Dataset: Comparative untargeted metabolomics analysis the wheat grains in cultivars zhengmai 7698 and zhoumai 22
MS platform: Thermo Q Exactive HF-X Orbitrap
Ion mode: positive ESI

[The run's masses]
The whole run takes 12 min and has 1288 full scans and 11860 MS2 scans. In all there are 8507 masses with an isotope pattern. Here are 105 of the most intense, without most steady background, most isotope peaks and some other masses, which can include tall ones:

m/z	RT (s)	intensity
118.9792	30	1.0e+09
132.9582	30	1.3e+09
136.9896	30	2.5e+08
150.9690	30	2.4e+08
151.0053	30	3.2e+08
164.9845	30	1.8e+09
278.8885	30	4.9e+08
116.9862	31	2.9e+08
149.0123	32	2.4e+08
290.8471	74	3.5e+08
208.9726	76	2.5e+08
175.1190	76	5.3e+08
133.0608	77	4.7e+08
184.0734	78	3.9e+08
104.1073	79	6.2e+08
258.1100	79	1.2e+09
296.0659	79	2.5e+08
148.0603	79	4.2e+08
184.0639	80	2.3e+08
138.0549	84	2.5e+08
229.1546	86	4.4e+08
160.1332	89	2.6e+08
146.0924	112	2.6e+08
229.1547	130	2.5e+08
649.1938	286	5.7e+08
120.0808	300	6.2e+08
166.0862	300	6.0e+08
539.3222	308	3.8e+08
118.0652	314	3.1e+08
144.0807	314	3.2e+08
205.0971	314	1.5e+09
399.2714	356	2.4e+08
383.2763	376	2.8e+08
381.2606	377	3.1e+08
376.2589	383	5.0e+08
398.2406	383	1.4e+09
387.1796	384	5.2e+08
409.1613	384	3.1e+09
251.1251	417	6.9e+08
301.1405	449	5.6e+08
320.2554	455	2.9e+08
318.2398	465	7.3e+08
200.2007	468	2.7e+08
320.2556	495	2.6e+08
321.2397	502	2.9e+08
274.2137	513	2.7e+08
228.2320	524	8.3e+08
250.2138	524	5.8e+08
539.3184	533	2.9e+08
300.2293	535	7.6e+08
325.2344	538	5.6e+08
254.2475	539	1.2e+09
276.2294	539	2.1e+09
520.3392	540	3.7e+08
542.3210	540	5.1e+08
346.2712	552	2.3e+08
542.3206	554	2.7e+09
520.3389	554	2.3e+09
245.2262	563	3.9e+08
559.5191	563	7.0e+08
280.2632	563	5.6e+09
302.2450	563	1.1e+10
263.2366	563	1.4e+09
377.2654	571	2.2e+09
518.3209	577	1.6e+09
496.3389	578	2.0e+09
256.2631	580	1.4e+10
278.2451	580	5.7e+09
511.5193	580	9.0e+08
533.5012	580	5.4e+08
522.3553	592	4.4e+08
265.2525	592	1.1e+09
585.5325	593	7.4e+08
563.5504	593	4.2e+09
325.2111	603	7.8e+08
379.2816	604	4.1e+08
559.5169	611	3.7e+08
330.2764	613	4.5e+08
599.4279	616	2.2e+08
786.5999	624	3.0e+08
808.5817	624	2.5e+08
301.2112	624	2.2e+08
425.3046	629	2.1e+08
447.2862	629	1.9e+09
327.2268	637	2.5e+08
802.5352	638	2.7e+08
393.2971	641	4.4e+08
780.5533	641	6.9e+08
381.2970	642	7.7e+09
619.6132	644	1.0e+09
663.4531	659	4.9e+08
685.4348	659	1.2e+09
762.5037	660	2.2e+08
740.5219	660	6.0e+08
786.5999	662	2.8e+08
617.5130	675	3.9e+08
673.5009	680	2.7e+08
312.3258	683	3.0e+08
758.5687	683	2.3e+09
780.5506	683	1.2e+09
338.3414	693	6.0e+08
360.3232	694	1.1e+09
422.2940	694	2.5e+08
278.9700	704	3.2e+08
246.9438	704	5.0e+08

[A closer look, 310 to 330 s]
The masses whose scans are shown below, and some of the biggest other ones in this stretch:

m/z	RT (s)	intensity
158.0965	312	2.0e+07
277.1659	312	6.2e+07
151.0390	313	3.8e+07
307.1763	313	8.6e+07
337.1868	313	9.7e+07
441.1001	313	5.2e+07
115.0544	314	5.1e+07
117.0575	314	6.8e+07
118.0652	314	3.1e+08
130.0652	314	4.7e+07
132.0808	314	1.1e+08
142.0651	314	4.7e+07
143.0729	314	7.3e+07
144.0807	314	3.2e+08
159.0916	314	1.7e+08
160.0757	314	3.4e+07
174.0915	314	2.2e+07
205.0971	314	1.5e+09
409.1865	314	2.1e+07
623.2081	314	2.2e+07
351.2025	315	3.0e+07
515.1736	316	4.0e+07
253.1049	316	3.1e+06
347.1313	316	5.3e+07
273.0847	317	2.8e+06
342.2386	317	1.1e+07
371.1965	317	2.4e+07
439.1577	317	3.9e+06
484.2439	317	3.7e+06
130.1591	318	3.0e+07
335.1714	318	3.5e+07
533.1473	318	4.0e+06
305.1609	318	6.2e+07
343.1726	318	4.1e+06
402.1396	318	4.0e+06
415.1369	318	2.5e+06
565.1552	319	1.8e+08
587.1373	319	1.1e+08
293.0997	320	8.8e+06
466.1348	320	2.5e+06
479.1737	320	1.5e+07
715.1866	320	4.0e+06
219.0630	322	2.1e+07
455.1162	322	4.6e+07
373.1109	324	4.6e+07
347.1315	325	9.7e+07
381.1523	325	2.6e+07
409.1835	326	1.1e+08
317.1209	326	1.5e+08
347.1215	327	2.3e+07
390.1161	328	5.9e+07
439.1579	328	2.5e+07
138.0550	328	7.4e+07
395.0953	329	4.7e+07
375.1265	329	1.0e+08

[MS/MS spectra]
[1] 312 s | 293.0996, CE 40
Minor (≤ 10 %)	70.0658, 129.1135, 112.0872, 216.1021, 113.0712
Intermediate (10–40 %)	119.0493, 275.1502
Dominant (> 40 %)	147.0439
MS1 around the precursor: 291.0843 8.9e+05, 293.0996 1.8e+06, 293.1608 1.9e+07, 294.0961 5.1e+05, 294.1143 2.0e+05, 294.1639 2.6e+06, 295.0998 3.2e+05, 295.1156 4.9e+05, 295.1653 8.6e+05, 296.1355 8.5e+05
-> Ion formula C11H13N6O4+; adduct and structure open. Another ion of the same compound would help confirm this.
Fragment ions:
112.0872: C5H10N3+
70.0658: C4H8N+

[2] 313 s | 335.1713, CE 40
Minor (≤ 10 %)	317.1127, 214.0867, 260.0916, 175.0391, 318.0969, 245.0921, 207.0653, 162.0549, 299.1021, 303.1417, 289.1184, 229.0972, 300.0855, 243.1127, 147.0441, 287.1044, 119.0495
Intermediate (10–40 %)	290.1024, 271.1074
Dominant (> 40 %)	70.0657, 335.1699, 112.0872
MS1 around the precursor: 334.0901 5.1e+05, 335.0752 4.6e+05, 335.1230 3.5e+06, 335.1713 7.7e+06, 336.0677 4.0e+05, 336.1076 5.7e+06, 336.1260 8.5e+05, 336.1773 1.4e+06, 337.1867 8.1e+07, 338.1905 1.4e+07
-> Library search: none. Candidate ion formulas, none certain: C16H23N4O4+ 0.58. If right, neutral C16H22N4O4, [M+H]+. If C16H23N4O4+: assigned ions: 271.1074 C15H15N2O3+, 260.0916 C14H14NO4+, 245.0921 C13H13N2O3+, 214.0867 C13H12NO2+, 207.0653 C11H11O4+, 175.0391 C10H7O3+, 162.0549 C9H8NO2+, 112.0872 C5H10N3+, 70.0657 C4H8N+.

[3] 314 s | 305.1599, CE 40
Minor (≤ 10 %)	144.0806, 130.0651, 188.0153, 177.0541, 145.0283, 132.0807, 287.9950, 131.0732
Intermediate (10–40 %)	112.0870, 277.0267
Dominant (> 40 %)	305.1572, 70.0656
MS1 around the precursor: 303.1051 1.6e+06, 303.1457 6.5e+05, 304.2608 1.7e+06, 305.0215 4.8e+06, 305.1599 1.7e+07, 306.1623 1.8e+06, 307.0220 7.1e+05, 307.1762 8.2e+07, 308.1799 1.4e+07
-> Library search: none. Candidate ion formulas, none certain: C15H21N4O3+ 0.17. Small ions: 144.0806 C10H10N+, 132.0807 C9H10N+, 130.0651 C9H8N+, 112.0870 C5H10N3+, 70.0656 C4H8N+. Commonly read as 70.0656 (proline immonium), though other structures fit.

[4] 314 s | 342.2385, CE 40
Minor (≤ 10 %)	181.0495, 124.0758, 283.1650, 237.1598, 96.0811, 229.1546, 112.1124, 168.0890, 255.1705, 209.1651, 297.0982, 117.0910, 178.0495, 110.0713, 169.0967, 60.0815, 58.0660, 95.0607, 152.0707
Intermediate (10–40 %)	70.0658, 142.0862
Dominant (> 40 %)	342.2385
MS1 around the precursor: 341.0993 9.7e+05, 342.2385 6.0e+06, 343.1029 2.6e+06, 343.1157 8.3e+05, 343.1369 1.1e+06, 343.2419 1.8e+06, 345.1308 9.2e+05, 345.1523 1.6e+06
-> Ion formula probably C17H32N3O4+.
Fragment ions:
342.2385: precursor
283.1650: C14H23N2O4+
255.1705: C13H23N2O3+
237.1598: C13H21N2O2+
229.1546: C11H21N2O3+
209.1651: C12H21N2O+
181.0495: C9H9O4+
178.0495: C9H8NO3+
169.0967: C8H13N2O2+
168.0890: C8H12N2O2+•
152.0707: C8H10NO2+
142.0862: C7H12NO2+
124.0758: C7H10NO+
117.0910: C6H13O2+
112.1124: C7H14N+
110.0713: C5H8N3+
96.0811: C6H10N+
95.0607: C5H7N2+
70.0658: C4H8N+
60.0815: C3H10N+
58.0660: C3H8N+

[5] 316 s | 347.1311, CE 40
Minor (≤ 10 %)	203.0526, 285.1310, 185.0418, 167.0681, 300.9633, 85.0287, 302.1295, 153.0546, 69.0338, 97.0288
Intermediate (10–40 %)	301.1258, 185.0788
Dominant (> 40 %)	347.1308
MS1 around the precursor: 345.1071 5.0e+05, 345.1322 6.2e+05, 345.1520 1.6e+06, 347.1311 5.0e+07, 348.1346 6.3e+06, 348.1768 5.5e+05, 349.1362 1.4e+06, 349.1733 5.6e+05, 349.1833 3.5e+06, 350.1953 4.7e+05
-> Likely formula C13H24O9 ([M+Na]+, ion C13H24NaO9+).
Fragment ions:
347.1308: precursor
301.1258: C12H22NaO7+
285.1310: C12H22NaO6+
203.0526: C6H12NaO6+
185.0788: C7H14NaO4+
185.0418: C6H10NaO5+
167.0681: C7H12NaO3+
153.0546: C8H9O3+
85.0287: C4H5O2+

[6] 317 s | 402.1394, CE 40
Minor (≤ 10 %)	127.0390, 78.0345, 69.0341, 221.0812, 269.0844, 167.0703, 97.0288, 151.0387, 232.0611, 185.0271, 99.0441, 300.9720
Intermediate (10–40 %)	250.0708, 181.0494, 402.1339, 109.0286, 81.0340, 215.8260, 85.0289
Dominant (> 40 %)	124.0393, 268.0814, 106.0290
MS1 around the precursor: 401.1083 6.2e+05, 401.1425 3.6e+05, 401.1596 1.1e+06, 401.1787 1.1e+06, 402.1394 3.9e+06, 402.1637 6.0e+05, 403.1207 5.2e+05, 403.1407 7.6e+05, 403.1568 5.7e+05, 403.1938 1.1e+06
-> Ion formula probably C17H24NO10+.
Fragment ions:
268.0814: C12H14NO6+
250.0708: C12H12NO5+
221.0812: C12H13O4+
181.0494: C9H9O4+
167.0703: C9H11O3+
151.0387: C8H7O3+
127.0390: C6H7O3+
124.0393: C6H6NO2+
109.0286: C6H5O2+
106.0290: C6H4NO+
99.0441: C5H7O2+
97.0288: C5H5O2+
85.0289: C4H5O2+
81.0340: C5H5O+
78.0345: C5H4N+
69.0341: C4H5O+

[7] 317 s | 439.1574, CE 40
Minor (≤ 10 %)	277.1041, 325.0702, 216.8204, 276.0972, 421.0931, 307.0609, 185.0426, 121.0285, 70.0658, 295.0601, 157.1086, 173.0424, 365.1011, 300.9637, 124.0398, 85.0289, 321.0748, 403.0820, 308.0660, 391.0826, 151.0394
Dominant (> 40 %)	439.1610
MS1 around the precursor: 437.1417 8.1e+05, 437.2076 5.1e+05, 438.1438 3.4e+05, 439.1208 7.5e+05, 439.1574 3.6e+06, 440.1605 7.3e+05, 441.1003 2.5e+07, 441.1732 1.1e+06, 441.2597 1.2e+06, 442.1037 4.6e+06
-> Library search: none. No confident formula. Neutral losses: C6H10O5 to 277.1041. Small ions: 157.1086 C6H13N4O+, 124.0398 C6H6NO2+, 85.0289 C4H5O2+, 70.0658 C4H8N+. Commonly read as 70.0658 (proline immonium), though other structures fit.

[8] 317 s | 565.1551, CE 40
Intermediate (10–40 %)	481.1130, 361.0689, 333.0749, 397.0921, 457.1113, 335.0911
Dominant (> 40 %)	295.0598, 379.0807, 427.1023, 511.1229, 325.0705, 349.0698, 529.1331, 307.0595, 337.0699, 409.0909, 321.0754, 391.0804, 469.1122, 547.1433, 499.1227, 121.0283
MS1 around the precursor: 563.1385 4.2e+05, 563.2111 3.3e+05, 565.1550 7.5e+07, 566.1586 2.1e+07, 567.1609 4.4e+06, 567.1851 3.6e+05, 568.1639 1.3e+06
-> Putatively Isoschaftoside (C26H28O14, [M+H]+): O=c1cc(-c2ccc(O)cc2)oc2c(C3OC(CO)C(O)C(O)C3O)c(O)c(C3OCC(O)C(O)C3O)c(O)c12 Could also be Schaftoside (O=c1cc(-c2ccc(O)cc2)oc2c(C3OCC(O)C(O)C3O)c(O)c(C3OC(CO)C(O)C(O)C3O)c(O)c12).
Fragment ions:
529.1331: C26H25O12+
511.1229: C26H23O11+
499.1227: C25H23O11+
481.1130: C25H21O10+
469.1122: C24H21O10+
427.1023: C22H19O9+
397.0921: C21H17O8+
335.0911: C20H15O5+
325.0705: C18H13O6+
321.0754: C19H13O5+
307.0595: C18H11O5+
295.0598: C17H11O5+
121.0283: C7H5O2+

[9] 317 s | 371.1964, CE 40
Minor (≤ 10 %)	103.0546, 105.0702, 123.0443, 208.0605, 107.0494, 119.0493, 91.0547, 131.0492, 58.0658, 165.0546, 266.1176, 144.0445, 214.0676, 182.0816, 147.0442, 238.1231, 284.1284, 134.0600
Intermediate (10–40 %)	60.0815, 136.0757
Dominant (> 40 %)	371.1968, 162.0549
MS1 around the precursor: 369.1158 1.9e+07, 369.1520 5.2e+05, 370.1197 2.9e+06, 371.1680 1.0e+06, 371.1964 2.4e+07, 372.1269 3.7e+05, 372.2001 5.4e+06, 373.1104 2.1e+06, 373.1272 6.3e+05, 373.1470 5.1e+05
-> Ion formula C21H27N2O4+; adduct and structure open.
Fragment ions:
371.1968: precursor
284.1284: C17H18NO3+
266.1176: C17H16NO2+
238.1231: C16H16NO+
208.0605: C10H10NO4+
182.0816: C9H12NO3+
165.0546: C9H9O3+
162.0549: C9H8NO2+
147.0442: C9H7O2+
144.0445: C9H6NO+
136.0757: C8H10NO+
131.0492: C9H7O+
123.0443: C7H7O2+
119.0493: C8H7O+
107.0494: C7H7O+
105.0702: C8H9+
103.0546: C8H7+
91.0547: C7H7+
60.0815: C3H10N+
58.0658: C3H8N+

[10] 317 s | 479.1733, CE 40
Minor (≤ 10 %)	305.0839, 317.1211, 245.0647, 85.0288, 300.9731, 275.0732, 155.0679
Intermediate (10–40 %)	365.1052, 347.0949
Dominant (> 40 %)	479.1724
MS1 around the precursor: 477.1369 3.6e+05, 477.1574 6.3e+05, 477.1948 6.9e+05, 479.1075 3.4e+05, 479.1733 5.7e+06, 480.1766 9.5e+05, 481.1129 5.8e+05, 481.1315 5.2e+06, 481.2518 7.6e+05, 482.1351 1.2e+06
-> Likely formula C18H32O13 ([M+Na]+, ion C18H32NaO13+).
Fragment ions:
479.1724: precursor
365.1052: C12H22NaO11+
347.0949: C12H20NaO10+
317.1211: C12H22NaO8+
305.0839: C10H18NaO9+
275.0732: C9H16NaO8+
245.0647: C8H14NaO7+
85.0288: C4H5O2+
Chance of each structure for C18H32O13 [M+Na]+:
CC(C)CC(OC1OC(COC2OC(CO)C(O)C(O)C2O)C(O)C(O)C1O)C(=O)O (in silico) (0.09)
CC1OC(OC2C(O)C(CO)OC(O)C2OC2OC(CO)C(O)C(O)C2O)CCC1O (0.04)
not listed (0.87)

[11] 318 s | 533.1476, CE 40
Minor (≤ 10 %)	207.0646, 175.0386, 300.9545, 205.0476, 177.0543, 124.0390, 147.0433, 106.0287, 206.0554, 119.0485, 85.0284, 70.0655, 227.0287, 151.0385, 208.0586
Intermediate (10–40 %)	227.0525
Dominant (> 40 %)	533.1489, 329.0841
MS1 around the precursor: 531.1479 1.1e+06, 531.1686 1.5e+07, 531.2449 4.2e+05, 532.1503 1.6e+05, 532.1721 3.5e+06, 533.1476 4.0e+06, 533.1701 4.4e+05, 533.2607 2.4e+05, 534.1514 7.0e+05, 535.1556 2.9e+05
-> Ion formula probably C20H30NaO15+.
Fragment ions:
533.1489: precursor
329.0841: C12H18NaO9+
227.0525: C8H12NaO6+
205.0476: C9H10NaO4+
177.0543: C10H9O3+
175.0386: C10H7O3+
119.0485: C8H7O+
Chance of each structure for C20H30O15 [M+Na]+:
CC(=O)OCC1OC(OC2(COC(C)=O)OC(CO)C(O)C2O)C(OC(C)=O)C(OC(C)=O)C1O (0.09)
CC(=O)OCC1OC(OC2(COC(C)=O)OC(CO)C(O)C2O)C(OC(C)=O)C(O)C1OC(C)=O (0.07)
not listed (0.84)

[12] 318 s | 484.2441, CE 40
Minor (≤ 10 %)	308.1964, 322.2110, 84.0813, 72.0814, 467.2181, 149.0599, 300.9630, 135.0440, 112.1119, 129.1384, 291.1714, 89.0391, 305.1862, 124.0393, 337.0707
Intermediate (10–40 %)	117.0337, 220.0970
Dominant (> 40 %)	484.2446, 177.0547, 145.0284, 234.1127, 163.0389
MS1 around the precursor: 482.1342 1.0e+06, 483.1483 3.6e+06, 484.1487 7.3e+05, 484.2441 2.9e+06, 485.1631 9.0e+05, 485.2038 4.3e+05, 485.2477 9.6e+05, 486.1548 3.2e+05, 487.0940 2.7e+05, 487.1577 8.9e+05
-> Ion formula C26H34N3O6+; adduct and structure open.
Fragment ions:
484.2446: precursor
467.2181: C26H31N2O6+
308.1964: C16H26N3O3+
291.1714: C16H23N2O3+
234.1127: C13H16NO3+
220.0970: C12H14NO3+
177.0547: C10H9O3+
163.0389: C9H7O3+
149.0599: C9H9O2+
145.0284: C9H5O2+
135.0440: C8H7O2+
129.1384: C7H17N2+
117.0337: C8H5O+
112.1119: C7H14N+
84.0813: C5H10N+
72.0814: C4H10N+

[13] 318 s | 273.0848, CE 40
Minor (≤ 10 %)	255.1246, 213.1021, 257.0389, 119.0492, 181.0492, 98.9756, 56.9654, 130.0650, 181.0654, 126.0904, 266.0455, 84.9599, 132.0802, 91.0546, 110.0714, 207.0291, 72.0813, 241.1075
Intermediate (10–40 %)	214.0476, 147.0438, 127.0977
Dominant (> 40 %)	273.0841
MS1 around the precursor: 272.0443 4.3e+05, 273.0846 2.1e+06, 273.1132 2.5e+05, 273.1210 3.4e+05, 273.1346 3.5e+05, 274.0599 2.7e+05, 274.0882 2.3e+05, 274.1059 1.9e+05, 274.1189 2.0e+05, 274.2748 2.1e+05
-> Ion formula C12H14N2NaO4+; adduct and structure open. Another ion of the same compound would help confirm this.
Fragment ions:
273.0841: precursor
214.0476: C10H9NNaO3+
181.0492: C9H9O4+
147.0438: C9H7O2+
132.0802: C9H10N+
130.0650: C9H8N+
119.0492: C8H7O+
91.0546: C7H7+
72.0813: C4H10N+

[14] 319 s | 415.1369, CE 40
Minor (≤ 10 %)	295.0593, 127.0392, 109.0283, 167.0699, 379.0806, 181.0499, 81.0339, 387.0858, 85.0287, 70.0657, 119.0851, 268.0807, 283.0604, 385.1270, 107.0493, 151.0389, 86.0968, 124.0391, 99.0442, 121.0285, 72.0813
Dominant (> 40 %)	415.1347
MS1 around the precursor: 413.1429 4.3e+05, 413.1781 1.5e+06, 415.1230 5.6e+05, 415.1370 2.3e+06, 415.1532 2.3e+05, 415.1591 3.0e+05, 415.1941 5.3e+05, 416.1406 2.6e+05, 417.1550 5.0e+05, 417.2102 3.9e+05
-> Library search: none. No confident formula. Neutral losses: CH2O to 385.1270. Small ions: 127.0392 C6H7O3+, 119.0851 C9H11+, 107.0493 C7H7O+, 99.0442 C5H7O2+, 86.0968 C5H12N+, 85.0287 C4H5O2+, 81.0339 C5H5O+, 72.0813 C4H10N+, 70.0657 C4H8N+. Commonly read as 86.0968 (leucine or isoleucine immonium), 70.0657 (proline immonium), though other structures fit.

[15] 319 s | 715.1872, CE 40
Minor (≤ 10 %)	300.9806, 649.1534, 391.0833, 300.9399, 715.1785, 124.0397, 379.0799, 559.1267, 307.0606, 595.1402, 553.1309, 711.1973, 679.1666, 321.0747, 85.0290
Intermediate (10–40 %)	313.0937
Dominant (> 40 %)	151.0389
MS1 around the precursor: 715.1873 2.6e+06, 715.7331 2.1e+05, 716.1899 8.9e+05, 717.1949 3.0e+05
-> Likely formula C34H34O17 ([M+H]+, ion C34H35O17+). Class: Flavonoids.
Fragment ions:
391.0833: C22H15O7+
313.0937: C14H17O8+
307.0606: C18H11O5+
151.0389: C8H7O3+
Chance of each structure for C34H34O17 [M+H]+:
COc1cc(C(=O)OC2C(c3c(O)c(C4OCC(O)C(O)C4O)c(O)c4c(=O)cc(-c5ccc(O)cc5)oc34)OC(CO)C(O)C2O)ccc1O (in silico) (0.07)
COc1cc(C(=O)OC2C(c3c(O)c(C4OC(CO)C(O)C(O)C4O)c(O)c4c(=O)cc(-c5ccc(O)cc5)oc34)OCC(O)C2O)ccc1O (in silico) (0.03)
not listed (0.90)

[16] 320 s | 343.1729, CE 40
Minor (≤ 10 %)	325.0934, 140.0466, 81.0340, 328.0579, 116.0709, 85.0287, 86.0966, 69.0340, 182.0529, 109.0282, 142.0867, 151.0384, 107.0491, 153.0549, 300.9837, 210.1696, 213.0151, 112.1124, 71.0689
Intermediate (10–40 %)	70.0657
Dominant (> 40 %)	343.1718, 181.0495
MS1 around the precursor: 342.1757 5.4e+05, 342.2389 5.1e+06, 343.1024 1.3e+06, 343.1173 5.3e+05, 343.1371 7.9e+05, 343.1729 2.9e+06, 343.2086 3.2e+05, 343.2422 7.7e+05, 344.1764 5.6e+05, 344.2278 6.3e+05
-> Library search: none. No confident formula. Small ions: 116.0709 C5H10NO2+, 85.0287 C4H5O2+, 81.0340 C5H5O+, 70.0657 C4H8N+. Commonly read as 70.0657 (proline immonium), though other structures fit. The spectrum may be mixed.

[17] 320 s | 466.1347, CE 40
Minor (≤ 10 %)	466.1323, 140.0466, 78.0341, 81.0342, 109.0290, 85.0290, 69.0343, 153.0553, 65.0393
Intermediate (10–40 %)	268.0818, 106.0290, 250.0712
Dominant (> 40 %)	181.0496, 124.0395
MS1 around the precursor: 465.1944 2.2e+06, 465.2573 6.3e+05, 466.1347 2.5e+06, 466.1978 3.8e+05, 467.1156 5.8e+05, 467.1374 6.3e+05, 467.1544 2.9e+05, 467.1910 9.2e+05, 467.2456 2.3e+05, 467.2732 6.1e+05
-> Likely formula C21H23NO11 ([M+H]+, ion C21H24NO11+). Class: Tannins.
Fragment ions:
466.1323: precursor
268.0818: C12H14NO6+
250.0712: C12H12NO5+
181.0496: C9H9O4+
124.0395: C6H6NO2+
109.0290: C6H5O2+
106.0290: C6H4NO+
81.0342: C5H5O+
78.0341: C5H4N+

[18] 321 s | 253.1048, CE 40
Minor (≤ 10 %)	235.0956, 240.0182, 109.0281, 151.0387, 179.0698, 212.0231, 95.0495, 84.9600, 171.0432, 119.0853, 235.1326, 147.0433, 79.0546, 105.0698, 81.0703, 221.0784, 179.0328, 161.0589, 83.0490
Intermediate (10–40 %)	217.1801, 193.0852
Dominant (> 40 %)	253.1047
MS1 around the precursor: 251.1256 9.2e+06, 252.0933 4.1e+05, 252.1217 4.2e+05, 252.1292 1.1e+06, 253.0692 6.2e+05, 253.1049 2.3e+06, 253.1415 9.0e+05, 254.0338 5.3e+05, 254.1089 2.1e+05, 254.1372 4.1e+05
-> Ion formula probably C11H18NaO5+. The call may need more than this one scan.
Fragment ions:
253.1047: precursor
235.0956: C11H16NaO4+
221.0784: C10H14NaO4+
179.0698: C10H11O3+
179.0328: C7H8NaO4+
151.0387: C8H7O3+
119.0853: C9H11+
109.0281: C6H5O2+
105.0698: C8H9+
95.0495: C6H7O+
83.0490: C5H7O+
81.0703: C6H9+
79.0546: C6H7+

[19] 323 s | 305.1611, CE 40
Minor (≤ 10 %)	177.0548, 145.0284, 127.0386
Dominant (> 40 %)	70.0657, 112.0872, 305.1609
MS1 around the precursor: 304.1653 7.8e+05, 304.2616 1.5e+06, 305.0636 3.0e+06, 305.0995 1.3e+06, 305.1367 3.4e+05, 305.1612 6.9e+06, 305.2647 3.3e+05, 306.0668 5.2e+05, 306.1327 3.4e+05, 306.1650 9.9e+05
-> Ion formula probably C15H21N4O3+.
Fragment ions:
305.1609: precursor
177.0548: C10H9O3+
145.0284: C9H5O2+
112.0872: C5H10N3+
70.0657: C4H8N+
Chance of each structure for C15H20N4O3 [M+H]+:
COc1cc(C=CC(=O)NC2CCCN2C(=N)N)ccc1O (in silico) (0.13)
not listed (0.87)

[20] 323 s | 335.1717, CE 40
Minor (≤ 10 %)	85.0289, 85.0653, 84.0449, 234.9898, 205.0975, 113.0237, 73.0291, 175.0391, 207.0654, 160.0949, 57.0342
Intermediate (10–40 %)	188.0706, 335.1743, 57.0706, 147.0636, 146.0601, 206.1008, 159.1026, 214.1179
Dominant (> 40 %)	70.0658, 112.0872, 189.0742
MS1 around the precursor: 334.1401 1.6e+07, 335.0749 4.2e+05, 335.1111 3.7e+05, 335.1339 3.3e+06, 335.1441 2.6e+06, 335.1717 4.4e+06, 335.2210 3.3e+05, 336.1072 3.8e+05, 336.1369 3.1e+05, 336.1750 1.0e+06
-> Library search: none. Candidate ion formulas, none certain: C16H23N4O4+ 0.40. Small ions: 159.1026 C8H15O3+, 113.0237 C5H5O3+, 112.0872 C5H10N3+, 85.0653 C5H9O+, 85.0289 C4H5O2+, 84.0449 C4H6NO+, 73.0291 C3H5O2+, 70.0658 C4H8N+, 57.0706 C4H9+. Commonly read as 70.0658 (proline immonium), though other structures fit. The spectrum may be mixed.

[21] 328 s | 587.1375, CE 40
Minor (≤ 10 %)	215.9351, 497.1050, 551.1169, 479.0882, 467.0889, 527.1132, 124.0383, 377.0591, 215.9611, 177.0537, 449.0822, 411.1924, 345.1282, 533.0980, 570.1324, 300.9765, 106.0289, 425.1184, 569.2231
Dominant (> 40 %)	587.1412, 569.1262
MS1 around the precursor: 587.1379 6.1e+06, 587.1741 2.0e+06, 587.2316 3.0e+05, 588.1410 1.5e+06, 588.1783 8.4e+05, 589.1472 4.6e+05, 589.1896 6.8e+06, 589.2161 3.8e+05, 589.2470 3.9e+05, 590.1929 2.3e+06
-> Appears at about the same time as scan 8, and together they fit one molecule, C26H28O14, as [M+H]+ there and [M+Na]+ here. That would make the ion C26H28NaO14+.
Fragment ions:
587.1412: precursor
569.1262: C26H26NaO13+
497.1050: C23H22NaO11+
Chance of each structure for C26H28O14 [M+Na]+:
Apigenin 6-C-glucoside 8-C-arabinoside, O=c1cc(-c2ccc(O)cc2)oc2c(C3OC(CO)C(O)C3O)c(O)c(C3OC(CO)C(O)C(O)C3O)c(O)c12 (0.07)
Isoschaftoside, O=c1cc(-c2ccc(O)cc2)oc2c(C3OC(CO)C(O)C(O)C3O)c(O)c(C3OCC(O)C(O)C3O)c(O)c12 (0.05)
Schaftoside, O=c1cc(-c2ccc(O)cc2)oc2c(C3OCC(O)C(O)C3O)c(O)c(C3OC(CO)C(O)C(O)C3O)c(O)c12 (0.04)
not listed (0.84)

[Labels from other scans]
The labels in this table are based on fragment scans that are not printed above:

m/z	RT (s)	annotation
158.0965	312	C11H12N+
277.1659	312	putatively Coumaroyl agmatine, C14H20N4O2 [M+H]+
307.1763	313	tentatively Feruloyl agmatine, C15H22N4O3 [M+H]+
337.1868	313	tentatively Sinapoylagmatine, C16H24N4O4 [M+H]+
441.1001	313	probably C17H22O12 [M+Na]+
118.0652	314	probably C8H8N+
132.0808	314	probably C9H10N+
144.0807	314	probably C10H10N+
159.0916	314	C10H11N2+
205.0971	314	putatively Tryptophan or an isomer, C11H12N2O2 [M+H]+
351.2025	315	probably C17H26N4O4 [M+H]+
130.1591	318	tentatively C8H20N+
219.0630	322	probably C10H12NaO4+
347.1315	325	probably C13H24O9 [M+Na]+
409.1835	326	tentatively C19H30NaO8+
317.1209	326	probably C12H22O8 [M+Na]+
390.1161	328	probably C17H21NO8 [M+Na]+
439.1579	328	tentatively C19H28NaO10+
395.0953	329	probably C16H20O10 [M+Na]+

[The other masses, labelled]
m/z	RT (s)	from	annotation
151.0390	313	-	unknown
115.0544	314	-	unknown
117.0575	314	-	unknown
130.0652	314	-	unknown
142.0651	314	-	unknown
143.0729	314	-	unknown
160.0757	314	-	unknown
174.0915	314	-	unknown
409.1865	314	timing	probably [2M+H]+ of the molecule that gives 205.0971 (putatively Tryptophan or an isomer)
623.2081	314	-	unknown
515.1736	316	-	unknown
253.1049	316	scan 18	tentatively C11H18NaO5+
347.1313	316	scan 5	probably C13H24O9 [M+Na]+
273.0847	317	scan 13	probably C12H14N2NaO4+
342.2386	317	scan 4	tentatively C17H32N3O4+
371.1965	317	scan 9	C21H27N2O4+
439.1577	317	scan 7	unknown
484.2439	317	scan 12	C26H34N3O6+
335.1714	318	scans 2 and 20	unknown
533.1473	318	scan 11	tentatively C20H30NaO15+
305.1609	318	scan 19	tentatively C15H21N4O3+
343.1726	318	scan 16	unknown
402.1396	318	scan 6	tentatively C17H24NO10+
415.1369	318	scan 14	unknown
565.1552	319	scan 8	putatively Isoschaftoside or an isomer, C26H28O14 [M+H]+
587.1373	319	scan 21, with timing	probably [M+Na]+ of the molecule that gives 565.1552 (putatively Isoschaftoside or an isomer)
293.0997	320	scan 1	probably C11H13N6O4+
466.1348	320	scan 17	probably C21H23NO11 [M+H]+
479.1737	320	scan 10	probably C18H32O13 [M+Na]+
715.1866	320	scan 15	probably C34H34O17 [M+H]+
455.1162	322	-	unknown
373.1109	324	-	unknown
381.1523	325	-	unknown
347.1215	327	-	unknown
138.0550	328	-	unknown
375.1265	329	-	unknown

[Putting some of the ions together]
- At 314 s, 2 masses probably come from one molecule, putatively Tryptophan or an isomer (C11H12N2O2): 205.0971 [M+H]+ and 409.1865 [2M+H]+.
- At 319 s, 2 masses probably come from one molecule, putatively Isoschaftoside or an isomer (C26H28O14): 565.1552 [M+H]+ and 587.1373 [M+Na]+.